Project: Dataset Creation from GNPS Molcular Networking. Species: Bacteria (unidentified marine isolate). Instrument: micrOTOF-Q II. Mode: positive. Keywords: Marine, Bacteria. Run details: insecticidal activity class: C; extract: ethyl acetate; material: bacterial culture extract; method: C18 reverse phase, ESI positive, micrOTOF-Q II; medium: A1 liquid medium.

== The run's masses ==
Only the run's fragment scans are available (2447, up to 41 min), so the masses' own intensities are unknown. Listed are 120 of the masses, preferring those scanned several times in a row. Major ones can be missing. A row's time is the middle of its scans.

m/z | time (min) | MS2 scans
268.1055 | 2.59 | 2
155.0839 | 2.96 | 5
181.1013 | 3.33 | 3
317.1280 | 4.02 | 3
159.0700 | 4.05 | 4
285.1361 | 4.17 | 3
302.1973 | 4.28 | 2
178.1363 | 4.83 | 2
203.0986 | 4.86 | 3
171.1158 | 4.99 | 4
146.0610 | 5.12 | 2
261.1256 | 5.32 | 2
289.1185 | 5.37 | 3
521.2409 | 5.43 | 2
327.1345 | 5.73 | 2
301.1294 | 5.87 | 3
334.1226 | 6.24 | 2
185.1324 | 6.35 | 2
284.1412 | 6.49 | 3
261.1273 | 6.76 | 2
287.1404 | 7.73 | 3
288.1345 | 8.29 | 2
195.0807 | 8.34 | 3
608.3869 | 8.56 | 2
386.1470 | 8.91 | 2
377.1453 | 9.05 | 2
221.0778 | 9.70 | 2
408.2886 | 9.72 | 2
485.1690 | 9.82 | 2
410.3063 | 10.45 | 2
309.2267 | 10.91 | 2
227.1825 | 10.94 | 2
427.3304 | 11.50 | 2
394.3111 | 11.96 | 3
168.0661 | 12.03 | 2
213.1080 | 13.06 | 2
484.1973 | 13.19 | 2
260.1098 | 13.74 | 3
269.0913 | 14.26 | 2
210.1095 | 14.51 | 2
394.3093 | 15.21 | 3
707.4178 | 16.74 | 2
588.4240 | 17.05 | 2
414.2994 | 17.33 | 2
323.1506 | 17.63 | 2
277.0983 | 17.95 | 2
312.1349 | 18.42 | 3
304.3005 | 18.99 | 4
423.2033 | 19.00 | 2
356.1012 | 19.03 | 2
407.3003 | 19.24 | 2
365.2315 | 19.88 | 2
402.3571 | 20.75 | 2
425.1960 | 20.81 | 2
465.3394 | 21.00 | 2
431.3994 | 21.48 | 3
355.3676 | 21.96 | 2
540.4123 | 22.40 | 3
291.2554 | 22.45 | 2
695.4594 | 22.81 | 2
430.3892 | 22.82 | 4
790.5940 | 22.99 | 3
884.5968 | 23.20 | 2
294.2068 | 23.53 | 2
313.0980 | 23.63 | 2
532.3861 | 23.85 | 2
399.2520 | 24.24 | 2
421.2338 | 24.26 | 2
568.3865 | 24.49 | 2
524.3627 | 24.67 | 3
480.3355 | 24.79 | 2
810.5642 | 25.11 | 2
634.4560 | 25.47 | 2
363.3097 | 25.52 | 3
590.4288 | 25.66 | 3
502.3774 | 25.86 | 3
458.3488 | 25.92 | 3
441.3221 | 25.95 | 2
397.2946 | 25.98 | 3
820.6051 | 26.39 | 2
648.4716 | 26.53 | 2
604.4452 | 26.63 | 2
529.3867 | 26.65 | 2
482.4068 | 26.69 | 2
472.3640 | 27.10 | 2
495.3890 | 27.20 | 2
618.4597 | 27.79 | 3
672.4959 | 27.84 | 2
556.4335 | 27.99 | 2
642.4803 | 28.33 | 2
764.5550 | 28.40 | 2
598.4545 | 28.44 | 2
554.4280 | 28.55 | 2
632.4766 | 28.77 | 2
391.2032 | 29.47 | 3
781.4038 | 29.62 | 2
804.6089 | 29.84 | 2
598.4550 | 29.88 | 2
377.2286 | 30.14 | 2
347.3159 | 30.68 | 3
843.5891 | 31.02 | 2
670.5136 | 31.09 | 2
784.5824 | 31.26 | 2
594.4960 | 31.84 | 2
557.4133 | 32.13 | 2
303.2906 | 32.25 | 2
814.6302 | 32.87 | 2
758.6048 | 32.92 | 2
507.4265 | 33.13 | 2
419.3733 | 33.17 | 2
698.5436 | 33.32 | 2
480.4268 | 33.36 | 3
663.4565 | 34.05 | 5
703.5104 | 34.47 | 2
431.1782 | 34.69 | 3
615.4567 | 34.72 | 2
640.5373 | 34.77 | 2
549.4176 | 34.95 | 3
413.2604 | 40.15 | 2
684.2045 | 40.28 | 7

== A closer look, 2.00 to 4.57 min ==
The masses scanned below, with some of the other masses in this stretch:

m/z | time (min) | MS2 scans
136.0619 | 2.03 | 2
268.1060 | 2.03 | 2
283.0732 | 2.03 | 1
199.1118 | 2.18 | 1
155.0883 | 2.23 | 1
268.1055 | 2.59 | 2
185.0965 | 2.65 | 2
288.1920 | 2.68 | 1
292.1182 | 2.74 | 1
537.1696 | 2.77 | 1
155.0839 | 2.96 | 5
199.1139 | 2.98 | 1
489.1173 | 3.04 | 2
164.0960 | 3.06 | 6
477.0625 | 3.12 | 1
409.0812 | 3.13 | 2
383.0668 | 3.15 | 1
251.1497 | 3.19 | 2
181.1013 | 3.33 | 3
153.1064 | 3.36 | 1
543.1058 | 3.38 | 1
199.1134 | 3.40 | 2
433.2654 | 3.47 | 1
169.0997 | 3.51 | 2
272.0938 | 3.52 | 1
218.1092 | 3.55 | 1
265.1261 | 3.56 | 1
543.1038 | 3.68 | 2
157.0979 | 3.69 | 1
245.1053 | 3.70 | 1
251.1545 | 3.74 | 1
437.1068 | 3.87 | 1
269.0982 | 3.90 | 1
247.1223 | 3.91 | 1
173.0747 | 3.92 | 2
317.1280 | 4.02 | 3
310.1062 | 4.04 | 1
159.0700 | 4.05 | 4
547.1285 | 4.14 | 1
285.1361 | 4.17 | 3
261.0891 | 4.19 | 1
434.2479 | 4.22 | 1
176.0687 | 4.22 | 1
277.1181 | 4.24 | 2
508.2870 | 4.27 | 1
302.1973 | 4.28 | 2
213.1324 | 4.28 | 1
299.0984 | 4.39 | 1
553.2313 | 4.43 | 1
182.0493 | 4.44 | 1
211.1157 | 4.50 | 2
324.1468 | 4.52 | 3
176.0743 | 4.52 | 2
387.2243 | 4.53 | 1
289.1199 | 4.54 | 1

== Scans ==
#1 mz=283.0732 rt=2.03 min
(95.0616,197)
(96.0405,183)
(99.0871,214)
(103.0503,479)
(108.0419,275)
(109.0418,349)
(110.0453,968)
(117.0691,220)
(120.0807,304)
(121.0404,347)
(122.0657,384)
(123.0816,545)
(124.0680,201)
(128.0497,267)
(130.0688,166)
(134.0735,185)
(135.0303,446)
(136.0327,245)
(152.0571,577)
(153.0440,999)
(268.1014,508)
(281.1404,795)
Fragments with one fitting formula: 123.0816 C8H11O+, 95.0616 C5H7N2+.

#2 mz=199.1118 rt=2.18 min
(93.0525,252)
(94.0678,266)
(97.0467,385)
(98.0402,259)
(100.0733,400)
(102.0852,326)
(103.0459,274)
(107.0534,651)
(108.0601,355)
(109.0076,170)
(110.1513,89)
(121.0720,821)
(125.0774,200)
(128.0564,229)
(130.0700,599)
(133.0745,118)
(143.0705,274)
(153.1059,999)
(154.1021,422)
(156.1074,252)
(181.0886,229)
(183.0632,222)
Losses from the precursor: CH2O2 to 153.1059.

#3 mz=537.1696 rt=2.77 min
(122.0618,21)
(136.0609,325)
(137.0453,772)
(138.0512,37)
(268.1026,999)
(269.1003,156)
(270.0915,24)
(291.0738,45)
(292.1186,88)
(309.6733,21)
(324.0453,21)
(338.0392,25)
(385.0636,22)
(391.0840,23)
Composition C20H25N8O10+; not identified further. Likely class: Purine nucleosides.

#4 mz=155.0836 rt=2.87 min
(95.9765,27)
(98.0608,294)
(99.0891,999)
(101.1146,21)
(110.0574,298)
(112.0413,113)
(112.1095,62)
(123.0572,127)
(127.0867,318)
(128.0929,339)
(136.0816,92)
Losses from the precursor: CO to 127.0867, CH4O to 123.0572.

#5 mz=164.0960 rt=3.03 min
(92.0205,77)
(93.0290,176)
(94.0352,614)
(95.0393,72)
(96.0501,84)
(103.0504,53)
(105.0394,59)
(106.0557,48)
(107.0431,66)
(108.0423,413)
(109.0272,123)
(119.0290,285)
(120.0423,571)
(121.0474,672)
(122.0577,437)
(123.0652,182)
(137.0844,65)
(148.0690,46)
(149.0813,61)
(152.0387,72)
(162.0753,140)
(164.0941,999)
Ion formula probably C7H10N5+.

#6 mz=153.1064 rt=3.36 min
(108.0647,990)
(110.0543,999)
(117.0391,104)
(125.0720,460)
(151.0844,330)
Unknown.

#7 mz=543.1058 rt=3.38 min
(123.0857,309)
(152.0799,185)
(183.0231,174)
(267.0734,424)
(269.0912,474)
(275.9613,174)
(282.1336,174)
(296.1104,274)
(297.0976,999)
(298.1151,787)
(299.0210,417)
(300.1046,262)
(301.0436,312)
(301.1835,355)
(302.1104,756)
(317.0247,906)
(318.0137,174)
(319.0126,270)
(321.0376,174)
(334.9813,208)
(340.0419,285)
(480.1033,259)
Ranked ion formulas (unconfirmed): C17H27N4O12S2+, score 0.14.

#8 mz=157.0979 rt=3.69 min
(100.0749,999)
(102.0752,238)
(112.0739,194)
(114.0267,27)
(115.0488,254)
C7H13N2O2+; most likely C7H12N2O2 as [M+H]+. No structure assigned.
Ranked candidates for C7H12N2O2 [M+H]+:
1-(2-aminoacetyl)-5-methylpyrrolidin-3-one, CC1CC(=O)CN1C(=O)CN (10%)
other (90%)
Peak formulas, by exact mass:
100.0749 = C5H10NO+ (loss of C2H3NO)
112.0739 = C6H10NO+ (loss of CH3NO)
115.0488 = C4H7N2O2+ (loss of C3H6)

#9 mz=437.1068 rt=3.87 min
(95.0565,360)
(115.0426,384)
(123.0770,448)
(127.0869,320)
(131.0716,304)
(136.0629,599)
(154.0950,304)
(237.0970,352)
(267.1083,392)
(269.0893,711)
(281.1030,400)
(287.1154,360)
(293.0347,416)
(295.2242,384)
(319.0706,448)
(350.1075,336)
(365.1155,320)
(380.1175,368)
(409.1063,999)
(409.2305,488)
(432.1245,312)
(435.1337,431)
Losses from the precursor: CO to 409.1063.

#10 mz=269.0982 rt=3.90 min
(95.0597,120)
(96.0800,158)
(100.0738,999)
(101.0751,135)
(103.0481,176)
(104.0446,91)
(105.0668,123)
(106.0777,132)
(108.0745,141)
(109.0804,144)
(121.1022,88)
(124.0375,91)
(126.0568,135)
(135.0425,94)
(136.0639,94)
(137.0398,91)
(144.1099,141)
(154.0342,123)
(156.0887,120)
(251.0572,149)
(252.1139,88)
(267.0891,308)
Fragments with one fitting formula: 121.1022 C9H13+, 103.0481 C3H7N2O2+.

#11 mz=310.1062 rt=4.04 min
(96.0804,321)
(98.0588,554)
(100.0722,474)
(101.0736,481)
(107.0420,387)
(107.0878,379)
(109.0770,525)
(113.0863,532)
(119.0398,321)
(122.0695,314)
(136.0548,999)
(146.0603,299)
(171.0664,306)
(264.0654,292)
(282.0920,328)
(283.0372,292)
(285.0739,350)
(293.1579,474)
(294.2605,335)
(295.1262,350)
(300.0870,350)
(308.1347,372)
Losses from the precursor: C2H6O to 264.0654. Fragments with one fitting formula: 109.0770 C6H9N2+.

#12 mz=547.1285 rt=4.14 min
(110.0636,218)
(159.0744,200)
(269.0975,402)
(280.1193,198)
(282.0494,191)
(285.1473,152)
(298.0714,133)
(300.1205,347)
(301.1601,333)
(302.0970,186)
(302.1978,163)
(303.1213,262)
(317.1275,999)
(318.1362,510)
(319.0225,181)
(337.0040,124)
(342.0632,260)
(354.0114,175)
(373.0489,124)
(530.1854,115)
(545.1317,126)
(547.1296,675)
No confident match or formula.

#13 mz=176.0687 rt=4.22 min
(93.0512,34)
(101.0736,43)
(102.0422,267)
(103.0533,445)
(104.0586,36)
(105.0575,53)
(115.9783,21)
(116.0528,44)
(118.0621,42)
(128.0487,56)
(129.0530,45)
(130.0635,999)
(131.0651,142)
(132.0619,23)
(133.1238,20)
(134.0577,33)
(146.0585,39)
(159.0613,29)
C10H10NO2+; most likely C10H9NO2 as [M+H]+. No structure assigned. A better scan would help confirm this.
Peak formulas, by exact mass:
103.0533 = C8H7+ (loss of C2H3NO2)
128.0487 = C9H6N+ (loss of CH4O2)
130.0635 = C9H8N+ (loss of CH2O2)

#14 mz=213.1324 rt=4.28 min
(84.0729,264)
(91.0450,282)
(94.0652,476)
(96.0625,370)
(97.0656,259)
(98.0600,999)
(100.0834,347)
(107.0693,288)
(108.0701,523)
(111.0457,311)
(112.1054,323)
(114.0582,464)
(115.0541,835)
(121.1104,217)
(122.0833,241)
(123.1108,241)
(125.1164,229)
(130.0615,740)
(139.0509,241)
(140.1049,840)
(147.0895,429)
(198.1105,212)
Fragments with one fitting formula: 107.0693 C4H11O3+, 94.0652 C6H8N+.

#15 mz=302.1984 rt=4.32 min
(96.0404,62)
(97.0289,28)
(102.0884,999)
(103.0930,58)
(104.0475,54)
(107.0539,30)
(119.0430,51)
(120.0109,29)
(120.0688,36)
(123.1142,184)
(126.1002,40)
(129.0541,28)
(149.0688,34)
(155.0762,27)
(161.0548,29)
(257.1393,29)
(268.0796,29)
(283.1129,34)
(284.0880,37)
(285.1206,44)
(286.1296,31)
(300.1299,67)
Ion formula probably C15H28NO5+. A better scan would help confirm this.

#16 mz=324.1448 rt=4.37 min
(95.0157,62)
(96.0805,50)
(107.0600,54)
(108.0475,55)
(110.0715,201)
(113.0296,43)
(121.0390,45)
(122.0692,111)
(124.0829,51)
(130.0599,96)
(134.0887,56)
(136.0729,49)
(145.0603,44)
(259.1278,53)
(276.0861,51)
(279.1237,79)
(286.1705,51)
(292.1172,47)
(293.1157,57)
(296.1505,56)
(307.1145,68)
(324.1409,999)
Losses from the precursor: NH3 to 307.1145, CO to 296.1505, CH4O to 292.1172, CH3NO to 279.1237.

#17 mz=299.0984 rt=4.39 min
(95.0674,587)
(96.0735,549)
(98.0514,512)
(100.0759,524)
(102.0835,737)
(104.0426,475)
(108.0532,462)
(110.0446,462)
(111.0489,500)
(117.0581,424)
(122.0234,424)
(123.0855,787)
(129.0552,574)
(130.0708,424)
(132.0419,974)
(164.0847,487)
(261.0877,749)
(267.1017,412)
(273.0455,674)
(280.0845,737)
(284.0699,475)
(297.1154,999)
Ion formula probably C14H16N2NaO4+. Another ion of the same compound would help confirm this.

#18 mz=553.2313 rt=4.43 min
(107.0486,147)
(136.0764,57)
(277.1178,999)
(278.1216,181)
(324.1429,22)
Ion formula probably C28H33N4O8+. Another ion of the same compound would help confirm this.
Peak formulas, by exact mass:
107.0486 = C7H7O+
136.0764 = C8H10NO+

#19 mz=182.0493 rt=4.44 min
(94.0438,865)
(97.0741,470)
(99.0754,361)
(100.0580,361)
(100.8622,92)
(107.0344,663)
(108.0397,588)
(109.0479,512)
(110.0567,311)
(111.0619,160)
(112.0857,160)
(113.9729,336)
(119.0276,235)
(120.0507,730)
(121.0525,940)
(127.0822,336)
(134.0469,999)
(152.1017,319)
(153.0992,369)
C6H8N5S+; most likely C6H7N5S as [M+H]+. No structure assigned. Some main peaks are unassigned, so the spectrum may be mixed.

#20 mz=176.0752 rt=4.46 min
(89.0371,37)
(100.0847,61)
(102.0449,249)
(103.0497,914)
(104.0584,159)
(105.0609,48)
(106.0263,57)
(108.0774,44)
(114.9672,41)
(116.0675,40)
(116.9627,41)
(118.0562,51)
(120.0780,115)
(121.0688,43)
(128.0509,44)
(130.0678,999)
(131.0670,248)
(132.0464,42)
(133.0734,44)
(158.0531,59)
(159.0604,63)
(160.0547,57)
Losses from the precursor: CH2O2 to 130.0678. Fragments with one fitting formula: 100.0847 C4H10N3+.

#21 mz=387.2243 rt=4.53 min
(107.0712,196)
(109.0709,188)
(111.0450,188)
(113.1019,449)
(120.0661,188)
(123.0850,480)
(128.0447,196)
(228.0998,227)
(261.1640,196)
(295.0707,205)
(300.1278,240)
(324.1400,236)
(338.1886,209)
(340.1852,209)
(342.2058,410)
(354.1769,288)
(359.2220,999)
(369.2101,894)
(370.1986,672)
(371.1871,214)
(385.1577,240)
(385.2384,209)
Losses from the precursor: NH3 to 370.1986, H2O to 369.2101.

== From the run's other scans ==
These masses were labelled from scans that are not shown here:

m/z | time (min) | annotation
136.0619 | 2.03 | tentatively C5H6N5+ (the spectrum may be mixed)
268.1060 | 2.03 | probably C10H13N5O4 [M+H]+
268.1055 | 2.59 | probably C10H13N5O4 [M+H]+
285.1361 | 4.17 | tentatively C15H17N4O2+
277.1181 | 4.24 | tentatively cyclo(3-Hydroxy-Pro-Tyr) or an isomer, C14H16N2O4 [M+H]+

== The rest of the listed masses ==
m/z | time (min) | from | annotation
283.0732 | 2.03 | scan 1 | no label
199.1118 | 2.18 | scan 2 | no label
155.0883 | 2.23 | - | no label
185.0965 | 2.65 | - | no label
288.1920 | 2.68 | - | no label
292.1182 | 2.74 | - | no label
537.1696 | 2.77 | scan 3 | C20H25N8O10+
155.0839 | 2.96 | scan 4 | no label
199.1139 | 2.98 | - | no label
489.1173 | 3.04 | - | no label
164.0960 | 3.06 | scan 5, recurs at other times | tentatively C7H10N5+ (perhaps background, or a peak's tail)
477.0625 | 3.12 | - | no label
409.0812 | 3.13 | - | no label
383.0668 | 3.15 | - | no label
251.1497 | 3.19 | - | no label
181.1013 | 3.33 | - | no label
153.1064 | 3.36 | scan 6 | no label
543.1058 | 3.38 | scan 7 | no label
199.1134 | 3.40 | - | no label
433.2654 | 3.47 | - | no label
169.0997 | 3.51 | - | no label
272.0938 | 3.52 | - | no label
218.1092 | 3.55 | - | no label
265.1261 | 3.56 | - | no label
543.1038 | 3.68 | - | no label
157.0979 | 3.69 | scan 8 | probably C7H12N2O2 [M+H]+
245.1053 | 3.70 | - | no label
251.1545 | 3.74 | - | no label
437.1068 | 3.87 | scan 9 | no label
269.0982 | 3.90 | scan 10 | no label
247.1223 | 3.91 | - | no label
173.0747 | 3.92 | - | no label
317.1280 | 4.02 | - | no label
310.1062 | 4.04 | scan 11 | no label
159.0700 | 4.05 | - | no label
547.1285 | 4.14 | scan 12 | no label
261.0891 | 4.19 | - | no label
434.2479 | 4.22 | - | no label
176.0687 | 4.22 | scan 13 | probably C10H9NO2 [M+H]+
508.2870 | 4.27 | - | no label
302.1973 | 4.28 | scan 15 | tentatively C15H28NO5+
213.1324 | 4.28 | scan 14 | no label
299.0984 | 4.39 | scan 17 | tentatively C14H16N2NaO4+
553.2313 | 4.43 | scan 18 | tentatively C28H33N4O8+
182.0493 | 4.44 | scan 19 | probably C6H7N5S [M+H]+ (the spectrum may be mixed)
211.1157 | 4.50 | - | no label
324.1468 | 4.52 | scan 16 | no label
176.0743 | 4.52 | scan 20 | no label
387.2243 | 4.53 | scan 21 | no label
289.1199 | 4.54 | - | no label